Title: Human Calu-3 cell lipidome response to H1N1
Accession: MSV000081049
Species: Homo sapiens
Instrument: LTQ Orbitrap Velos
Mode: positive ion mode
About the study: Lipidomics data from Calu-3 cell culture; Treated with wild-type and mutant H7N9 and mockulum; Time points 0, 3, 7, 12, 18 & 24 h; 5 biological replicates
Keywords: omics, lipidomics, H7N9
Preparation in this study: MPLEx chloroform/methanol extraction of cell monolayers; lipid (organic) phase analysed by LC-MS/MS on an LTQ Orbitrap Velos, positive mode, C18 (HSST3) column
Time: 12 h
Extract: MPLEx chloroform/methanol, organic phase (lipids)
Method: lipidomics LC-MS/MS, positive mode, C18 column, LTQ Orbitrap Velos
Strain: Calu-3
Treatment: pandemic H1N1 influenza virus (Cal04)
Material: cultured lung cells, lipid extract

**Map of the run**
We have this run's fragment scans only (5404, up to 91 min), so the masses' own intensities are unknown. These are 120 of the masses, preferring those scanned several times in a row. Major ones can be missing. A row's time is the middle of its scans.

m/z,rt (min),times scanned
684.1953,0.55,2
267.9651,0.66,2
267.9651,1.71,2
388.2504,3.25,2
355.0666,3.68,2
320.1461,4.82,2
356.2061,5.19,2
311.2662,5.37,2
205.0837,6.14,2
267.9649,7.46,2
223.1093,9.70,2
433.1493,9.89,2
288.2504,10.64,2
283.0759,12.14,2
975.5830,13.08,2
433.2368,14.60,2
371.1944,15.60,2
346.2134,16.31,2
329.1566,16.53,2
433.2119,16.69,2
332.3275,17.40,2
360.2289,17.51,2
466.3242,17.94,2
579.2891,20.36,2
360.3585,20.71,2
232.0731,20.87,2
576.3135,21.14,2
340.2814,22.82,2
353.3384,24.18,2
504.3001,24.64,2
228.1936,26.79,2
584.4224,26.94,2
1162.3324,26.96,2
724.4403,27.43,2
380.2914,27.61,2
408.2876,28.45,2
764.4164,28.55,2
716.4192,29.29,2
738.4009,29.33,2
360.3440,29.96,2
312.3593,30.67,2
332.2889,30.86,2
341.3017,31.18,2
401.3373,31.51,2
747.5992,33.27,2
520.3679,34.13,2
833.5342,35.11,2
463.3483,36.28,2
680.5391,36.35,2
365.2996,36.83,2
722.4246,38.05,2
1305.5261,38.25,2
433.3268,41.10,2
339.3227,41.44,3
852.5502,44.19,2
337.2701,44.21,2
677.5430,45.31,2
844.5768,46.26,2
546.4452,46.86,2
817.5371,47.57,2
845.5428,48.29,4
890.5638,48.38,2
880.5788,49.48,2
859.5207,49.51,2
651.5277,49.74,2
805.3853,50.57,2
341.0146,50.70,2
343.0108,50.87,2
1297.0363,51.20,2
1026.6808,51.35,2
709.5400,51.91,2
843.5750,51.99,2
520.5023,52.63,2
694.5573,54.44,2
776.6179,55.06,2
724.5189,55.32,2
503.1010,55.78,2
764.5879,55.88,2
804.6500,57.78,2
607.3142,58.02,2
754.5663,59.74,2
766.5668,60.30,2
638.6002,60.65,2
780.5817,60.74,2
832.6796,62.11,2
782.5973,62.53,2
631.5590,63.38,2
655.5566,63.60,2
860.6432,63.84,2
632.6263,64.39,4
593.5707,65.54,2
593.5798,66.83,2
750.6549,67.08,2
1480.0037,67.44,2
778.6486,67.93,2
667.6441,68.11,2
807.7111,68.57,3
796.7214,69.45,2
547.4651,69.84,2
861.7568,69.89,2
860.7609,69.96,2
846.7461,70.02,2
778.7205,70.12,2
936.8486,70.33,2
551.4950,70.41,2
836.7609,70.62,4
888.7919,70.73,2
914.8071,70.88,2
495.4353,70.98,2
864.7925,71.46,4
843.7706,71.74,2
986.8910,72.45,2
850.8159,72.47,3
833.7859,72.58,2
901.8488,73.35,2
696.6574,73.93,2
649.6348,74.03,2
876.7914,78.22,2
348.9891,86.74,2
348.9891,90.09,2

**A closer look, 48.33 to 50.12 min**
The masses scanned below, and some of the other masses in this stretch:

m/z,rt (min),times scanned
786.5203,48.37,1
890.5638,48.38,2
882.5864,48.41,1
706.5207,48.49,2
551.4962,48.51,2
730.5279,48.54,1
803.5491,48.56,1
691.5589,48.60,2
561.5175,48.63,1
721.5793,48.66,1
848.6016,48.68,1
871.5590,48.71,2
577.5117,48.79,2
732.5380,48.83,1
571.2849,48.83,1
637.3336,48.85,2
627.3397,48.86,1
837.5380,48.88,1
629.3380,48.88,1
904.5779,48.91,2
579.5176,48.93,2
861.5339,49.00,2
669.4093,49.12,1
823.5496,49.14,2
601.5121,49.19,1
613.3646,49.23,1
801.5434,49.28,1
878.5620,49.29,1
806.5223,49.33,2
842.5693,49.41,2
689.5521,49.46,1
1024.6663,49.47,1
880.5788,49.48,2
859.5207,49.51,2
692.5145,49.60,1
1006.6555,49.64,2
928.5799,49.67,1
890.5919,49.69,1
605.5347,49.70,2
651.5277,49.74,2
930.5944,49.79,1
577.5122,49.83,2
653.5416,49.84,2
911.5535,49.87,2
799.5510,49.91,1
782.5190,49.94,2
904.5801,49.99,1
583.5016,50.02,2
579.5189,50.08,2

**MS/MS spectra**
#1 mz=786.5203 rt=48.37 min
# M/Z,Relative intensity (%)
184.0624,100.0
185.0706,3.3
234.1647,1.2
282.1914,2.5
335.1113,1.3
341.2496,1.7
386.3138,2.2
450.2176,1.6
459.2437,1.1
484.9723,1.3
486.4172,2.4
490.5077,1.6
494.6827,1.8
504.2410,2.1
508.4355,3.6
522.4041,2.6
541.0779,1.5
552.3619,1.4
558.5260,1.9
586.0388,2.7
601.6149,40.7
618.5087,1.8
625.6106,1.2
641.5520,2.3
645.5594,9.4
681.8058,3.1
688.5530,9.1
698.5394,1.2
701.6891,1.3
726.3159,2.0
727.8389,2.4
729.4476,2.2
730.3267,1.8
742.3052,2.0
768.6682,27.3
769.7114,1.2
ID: Best ion formula, uncertain: C42H77NO10P+.

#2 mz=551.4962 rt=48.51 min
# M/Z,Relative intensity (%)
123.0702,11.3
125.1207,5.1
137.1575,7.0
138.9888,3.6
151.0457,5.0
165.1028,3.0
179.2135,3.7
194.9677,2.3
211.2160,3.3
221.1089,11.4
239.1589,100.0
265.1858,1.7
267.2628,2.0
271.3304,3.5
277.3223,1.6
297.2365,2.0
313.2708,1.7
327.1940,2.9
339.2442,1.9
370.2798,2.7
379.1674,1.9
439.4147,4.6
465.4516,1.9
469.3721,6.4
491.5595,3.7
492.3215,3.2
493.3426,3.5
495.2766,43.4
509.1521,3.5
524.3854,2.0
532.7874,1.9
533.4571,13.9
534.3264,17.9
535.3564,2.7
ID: The ion is C35H67O4+. A better scan would help confirm this.

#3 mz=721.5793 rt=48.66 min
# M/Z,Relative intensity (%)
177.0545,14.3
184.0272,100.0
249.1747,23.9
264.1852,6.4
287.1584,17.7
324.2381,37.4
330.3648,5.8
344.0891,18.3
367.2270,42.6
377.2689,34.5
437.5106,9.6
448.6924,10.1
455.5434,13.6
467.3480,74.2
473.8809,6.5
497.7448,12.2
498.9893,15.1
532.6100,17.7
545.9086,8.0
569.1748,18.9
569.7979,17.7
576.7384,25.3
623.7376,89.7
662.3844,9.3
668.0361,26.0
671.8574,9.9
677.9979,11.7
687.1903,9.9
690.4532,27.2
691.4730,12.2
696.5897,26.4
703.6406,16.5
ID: Best ion formula, uncertain: C39H82N2O7P+. A better scan would help confirm this.

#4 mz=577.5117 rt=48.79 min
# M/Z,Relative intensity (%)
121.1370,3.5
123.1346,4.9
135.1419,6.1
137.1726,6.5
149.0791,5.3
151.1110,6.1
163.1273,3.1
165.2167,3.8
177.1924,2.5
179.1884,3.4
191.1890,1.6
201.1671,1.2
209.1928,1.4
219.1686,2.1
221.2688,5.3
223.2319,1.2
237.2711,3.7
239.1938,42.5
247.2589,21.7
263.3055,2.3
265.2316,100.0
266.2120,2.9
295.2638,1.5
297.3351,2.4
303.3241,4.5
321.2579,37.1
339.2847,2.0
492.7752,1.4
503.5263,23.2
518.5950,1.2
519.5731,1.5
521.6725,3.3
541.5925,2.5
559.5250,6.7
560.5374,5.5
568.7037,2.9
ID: The ion is C37H69O4+. A better scan would help confirm this. Some main peaks are unassigned, so the spectrum may be mixed.

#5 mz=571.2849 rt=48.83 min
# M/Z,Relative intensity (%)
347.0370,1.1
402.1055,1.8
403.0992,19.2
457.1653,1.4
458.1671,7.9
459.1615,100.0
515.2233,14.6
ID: [M+Na]+ of C27H50O7P2; best candidate, uncertain: Belfosdil, CCCCOP(=O)(CC(CCOc1ccccc1)CP(=O)(OCCCC)OCCCC)OCCCC. Class: Organic phosphonic acids and derivatives.
Assigned peaks: 403.0992 C15H26NaO7P2+; 459.1615 C19H34NaO7P2+; 515.2233 C23H42NaO7P2+ loss of C4H8
Candidates for C27H50O7P2 [M+Na]+, with the chance of each: 0.57 Belfosdil, CCCCOP(=O)(CC(CCOc1ccccc1)CP(=O)(OCCCC)OCCCC)OCCCC; 0.43 not listed

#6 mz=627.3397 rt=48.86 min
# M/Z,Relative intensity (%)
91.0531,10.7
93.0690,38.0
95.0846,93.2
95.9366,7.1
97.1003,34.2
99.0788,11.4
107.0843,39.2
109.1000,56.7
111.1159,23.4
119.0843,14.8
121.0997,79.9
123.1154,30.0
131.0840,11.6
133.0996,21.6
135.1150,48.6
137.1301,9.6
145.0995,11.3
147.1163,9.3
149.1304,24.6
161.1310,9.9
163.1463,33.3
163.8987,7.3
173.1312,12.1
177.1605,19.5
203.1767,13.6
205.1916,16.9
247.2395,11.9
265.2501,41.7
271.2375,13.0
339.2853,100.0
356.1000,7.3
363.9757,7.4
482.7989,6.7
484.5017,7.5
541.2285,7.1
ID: Fragments with one fitting formula: 163.1463 C12H19+, 161.1310 C12H17+, 145.0995 C11H13+, 135.1150 C10H15+, 133.0996 C10H13+, 131.0840 C10H11+, 123.1154 C9H15+, 121.0997 C9H13+, 119.0843 C9H11+, 111.1159 C8H15+, 109.1000 C8H13+, 107.0843 C8H11+, 97.1003 C7H13+, 95.0846 C7H11+, 93.0690 C7H9+, 91.0531 C7H7+. Candidate ion formulas, none certain: C35H51N2O6S+ 0.08. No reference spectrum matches.

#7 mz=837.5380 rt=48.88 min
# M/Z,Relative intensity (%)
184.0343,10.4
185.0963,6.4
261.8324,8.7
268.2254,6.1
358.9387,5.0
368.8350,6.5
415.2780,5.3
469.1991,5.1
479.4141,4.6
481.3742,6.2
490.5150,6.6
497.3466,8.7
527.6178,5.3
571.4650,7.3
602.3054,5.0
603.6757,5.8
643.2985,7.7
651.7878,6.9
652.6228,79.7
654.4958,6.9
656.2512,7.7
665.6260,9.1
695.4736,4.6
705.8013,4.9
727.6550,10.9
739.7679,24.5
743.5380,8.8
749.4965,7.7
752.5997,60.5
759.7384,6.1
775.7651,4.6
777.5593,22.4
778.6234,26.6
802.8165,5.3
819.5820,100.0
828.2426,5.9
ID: Best ion formula, uncertain: C46H79NO10P+. What was isolated is the M+1 isotope of that ion.

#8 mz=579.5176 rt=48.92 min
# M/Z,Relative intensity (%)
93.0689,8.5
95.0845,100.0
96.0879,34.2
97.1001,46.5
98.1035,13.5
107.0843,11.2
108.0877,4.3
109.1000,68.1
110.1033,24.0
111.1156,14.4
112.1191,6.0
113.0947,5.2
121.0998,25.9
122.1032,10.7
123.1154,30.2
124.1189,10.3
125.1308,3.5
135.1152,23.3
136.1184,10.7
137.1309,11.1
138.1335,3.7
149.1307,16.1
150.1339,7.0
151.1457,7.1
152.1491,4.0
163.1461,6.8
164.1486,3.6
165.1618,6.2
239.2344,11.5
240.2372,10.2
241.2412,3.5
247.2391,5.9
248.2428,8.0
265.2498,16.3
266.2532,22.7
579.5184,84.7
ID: Fragments with one fitting formula: 165.1618 C12H21+, 163.1461 C12H19+, 149.1307 C11H17+, 137.1309 C10H17+, 135.1152 C10H15+, 123.1154 C9H15+, 121.0998 C9H13+, 113.0947 C7H13O+, 111.1156 C8H15+, 109.1000 C8H13+, 107.0843 C8H11+, 97.1001 C7H13+, 95.0845 C7H11+, 93.0689 C7H9+. Formula: undetermined. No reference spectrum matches.

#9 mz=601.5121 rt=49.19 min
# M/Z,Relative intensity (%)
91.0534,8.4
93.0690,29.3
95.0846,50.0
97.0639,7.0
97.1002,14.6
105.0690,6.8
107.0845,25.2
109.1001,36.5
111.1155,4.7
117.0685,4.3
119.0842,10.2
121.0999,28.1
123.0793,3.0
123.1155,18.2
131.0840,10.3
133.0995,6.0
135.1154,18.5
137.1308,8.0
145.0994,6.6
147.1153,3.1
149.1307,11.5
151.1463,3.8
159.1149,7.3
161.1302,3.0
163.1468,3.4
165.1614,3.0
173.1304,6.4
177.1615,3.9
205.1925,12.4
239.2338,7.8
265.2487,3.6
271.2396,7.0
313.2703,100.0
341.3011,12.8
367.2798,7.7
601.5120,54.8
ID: Best ion formula, uncertain: C39H69O4+.
Assigned peaks: 91.0534 C7H7+; 93.0690 C7H9+; 95.0846 C7H11+; 97.0639 C6H9O+; 97.1002 C7H13+; 105.0690 C8H9+; 107.0845 C8H11+; 109.1001 C8H13+; 111.1155 C8H15+; 117.0685 C9H9+; 119.0842 C9H11+; 121.0999 C9H13+; 123.1155 C9H15+; 131.0840 C10H11+; 133.0995 C10H13+; 135.1154 C10H15+; 137.1308 C10H17+; 145.0994 C11H13+; 149.1307 C11H17+; 159.1149 C12H15+; 173.1304 C13H17+; 205.1925 C15H25+; 239.2338 C16H31O+; 271.2396 C20H31+; 313.2703 C19H37O3+; 341.3011 C21H41O3+; 367.2798 C22H39O4+; 601.5120 C39H69O4+ precursor

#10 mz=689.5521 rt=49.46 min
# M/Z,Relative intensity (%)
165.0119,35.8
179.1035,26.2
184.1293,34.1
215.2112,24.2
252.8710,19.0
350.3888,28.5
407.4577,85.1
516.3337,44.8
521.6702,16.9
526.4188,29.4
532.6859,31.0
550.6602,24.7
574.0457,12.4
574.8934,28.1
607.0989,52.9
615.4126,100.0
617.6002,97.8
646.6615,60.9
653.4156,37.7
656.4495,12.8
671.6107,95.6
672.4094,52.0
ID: Best ion formula, uncertain: C38H78N2O6P+.

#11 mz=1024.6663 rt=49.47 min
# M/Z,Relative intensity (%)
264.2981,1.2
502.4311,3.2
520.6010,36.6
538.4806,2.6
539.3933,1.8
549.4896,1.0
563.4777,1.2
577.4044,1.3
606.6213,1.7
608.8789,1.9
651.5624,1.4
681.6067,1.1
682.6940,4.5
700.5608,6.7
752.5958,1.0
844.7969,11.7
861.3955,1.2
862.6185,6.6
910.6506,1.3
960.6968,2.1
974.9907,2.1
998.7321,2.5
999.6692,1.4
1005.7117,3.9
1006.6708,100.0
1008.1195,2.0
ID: Best ion formula, uncertain: C52H98NO18+. This ion alone may not settle the call.

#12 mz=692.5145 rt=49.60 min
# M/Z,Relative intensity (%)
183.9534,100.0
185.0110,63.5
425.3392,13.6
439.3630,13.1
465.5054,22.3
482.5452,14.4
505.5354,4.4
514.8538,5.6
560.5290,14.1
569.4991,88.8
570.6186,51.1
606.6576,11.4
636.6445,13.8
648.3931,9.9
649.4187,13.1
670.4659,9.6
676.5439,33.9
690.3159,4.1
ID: Likely inorganic or metal-containing ion.

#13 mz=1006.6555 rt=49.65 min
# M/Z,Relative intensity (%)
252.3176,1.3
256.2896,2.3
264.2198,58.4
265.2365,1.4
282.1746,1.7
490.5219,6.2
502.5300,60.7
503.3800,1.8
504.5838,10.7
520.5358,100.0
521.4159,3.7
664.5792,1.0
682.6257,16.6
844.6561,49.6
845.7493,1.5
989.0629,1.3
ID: The ion is C52H96NO17+. A better scan would help confirm this. Some main peaks are unassigned, so the spectrum may be mixed.

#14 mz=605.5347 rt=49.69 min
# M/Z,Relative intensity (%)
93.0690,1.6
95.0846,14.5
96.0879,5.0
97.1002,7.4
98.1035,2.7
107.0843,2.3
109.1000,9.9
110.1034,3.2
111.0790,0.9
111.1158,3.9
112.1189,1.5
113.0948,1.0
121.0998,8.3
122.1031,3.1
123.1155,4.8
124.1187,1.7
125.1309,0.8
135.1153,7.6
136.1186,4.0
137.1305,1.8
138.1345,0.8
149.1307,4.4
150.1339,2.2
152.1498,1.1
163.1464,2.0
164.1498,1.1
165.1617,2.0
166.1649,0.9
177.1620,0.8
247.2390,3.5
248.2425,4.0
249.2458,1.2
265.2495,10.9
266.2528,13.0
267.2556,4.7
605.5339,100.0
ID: Fragments with one fitting formula: 165.1617 C12H21+, 163.1464 C12H19+, 149.1307 C11H17+, 135.1153 C10H15+, 125.1309 C9H17+, 123.1155 C9H15+, 121.0998 C9H13+, 113.0948 C7H13O+, 111.1158 C8H15+, 111.0790 C7H11O+, 109.1000 C8H13+, 107.0843 C8H11+, 97.1002 C7H13+, 95.0846 C7H11+, 93.0690 C7H9+. Formula: undetermined. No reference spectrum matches.

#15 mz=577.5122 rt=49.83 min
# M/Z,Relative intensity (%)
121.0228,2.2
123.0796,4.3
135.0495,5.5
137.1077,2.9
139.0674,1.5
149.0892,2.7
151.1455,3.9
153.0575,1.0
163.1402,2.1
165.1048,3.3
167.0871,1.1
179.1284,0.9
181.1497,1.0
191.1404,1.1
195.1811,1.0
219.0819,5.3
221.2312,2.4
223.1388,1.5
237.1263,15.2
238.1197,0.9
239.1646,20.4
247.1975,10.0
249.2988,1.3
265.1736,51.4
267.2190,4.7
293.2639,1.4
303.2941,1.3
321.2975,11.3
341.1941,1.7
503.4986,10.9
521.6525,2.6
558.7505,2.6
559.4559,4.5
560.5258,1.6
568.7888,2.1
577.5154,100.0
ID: The ion is C37H69O4+. A better scan would help confirm this.

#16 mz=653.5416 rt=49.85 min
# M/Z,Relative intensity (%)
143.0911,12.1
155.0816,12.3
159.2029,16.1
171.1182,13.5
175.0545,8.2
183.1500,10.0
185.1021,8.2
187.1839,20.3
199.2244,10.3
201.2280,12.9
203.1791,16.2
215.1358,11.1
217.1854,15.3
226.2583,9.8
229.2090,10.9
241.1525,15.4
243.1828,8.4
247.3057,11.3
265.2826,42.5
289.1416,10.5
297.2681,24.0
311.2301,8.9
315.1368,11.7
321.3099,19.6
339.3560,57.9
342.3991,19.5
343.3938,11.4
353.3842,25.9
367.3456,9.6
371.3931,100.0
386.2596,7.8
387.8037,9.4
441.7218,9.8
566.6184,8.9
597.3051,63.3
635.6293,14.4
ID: The ion is C43H73O4+. A better scan would help confirm this. Some main peaks are unassigned, so the spectrum may be mixed.

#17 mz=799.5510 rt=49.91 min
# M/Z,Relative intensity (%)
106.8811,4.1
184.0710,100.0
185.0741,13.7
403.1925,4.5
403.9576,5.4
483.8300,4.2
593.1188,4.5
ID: Best ion formula, uncertain: C43H80N2O9P+.
Assigned peaks: 184.0710 C5H15NO4P+

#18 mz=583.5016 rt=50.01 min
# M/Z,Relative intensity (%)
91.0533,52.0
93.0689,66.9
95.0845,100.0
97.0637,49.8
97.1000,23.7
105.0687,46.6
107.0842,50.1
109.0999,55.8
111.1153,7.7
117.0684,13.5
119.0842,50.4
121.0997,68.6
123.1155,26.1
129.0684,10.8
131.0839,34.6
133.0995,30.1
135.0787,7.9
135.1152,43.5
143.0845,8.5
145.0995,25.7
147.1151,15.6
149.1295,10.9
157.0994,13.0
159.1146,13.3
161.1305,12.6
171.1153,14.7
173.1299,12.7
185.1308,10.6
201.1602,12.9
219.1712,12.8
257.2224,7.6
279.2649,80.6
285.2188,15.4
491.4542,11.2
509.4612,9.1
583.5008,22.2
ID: Best ion formula, uncertain: C39H67O3+.
Assigned peaks: 91.0533 C7H7+; 93.0689 C7H9+; 95.0845 C7H11+; 97.0637 C6H9O+; 97.1000 C7H13+; 105.0687 C8H9+; 107.0842 C8H11+; 109.0999 C8H13+; 111.1153 C8H15+; 117.0684 C9H9+; 119.0842 C9H11+; 121.0997 C9H13+; 123.1155 C9H15+; 129.0684 C10H9+; 131.0839 C10H11+; 133.0995 C10H13+; 135.0787 C9H11O+; 135.1152 C10H15+; 143.0845 C11H11+; 145.0995 C11H13+; 147.1151 C11H15+; 157.0994 C12H13+; 159.1146 C12H15+; 161.1305 C12H17+; 171.1153 C13H15+; 173.1299 C13H17+; 185.1308 C14H17+; 219.1712 C15H23O+; 279.2649 C19H35O+; 285.2188 C20H29O+; 583.5008 C39H67O3+ precursor

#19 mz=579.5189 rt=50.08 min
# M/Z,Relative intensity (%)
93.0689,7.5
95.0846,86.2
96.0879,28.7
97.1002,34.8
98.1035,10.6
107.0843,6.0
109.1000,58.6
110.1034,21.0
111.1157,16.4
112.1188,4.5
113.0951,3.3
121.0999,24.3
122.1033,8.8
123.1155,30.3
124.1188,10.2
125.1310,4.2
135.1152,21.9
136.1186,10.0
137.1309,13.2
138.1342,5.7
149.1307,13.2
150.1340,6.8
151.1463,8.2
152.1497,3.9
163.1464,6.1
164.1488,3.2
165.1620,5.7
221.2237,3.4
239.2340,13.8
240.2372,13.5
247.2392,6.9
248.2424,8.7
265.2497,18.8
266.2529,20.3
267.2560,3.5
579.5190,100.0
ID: Fragments with one fitting formula: 165.1620 C12H21+, 163.1464 C12H19+, 151.1463 C11H19+, 149.1307 C11H17+, 137.1309 C10H17+, 135.1152 C10H15+, 123.1155 C9H15+, 121.0999 C9H13+, 111.1157 C8H15+, 109.1000 C8H13+, 107.0843 C8H11+, 97.1002 C7H13+, 95.0846 C7H11+, 93.0689 C7H9+. Candidate ion formulas, none certain: C39H67N2O+ 0.29. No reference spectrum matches.

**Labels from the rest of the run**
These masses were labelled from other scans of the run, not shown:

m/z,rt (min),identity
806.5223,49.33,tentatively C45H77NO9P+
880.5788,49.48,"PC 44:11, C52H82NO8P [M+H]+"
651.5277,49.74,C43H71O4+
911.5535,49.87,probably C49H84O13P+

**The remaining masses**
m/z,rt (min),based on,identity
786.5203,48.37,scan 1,tentatively C42H77NO10P+
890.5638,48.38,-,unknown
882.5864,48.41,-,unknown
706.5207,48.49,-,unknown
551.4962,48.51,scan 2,probably C35H67O4+
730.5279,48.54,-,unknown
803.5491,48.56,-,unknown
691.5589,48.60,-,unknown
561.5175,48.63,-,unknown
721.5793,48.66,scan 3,tentatively C39H82N2O7P+
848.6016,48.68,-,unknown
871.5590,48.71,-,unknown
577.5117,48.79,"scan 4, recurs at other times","probably C37H69O4+ (the spectrum may be mixed) (perhaps background, or a peak's tail)"
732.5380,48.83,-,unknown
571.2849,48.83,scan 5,"tentatively Belfosdil, C27H50O7P2 [M+Na]+"
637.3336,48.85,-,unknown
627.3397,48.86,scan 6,unknown
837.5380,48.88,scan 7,perhaps an isotope peak of C46H79NO10P+
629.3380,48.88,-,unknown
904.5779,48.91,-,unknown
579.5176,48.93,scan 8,unknown
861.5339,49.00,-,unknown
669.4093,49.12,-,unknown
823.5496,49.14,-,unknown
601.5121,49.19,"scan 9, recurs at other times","tentatively C39H69O4+ (perhaps background, or a peak's tail)"
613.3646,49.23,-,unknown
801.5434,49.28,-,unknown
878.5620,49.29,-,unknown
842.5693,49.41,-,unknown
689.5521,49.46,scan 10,tentatively C38H78N2O6P+
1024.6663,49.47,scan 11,tentatively C52H98NO18+
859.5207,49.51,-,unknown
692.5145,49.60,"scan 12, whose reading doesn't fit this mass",unknown
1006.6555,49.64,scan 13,probably C52H96NO17+ (the spectrum may be mixed)
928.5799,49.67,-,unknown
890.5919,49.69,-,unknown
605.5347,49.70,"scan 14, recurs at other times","unknown (perhaps background, or a peak's tail)"
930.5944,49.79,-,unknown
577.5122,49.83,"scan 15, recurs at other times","probably C37H69O4+ (perhaps background, or a peak's tail)"
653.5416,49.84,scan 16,probably C43H73O4+ (the spectrum may be mixed)
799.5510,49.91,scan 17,tentatively C43H80N2O9P+
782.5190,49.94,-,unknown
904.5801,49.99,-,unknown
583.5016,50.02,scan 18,tentatively C39H67O3+
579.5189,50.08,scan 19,unknown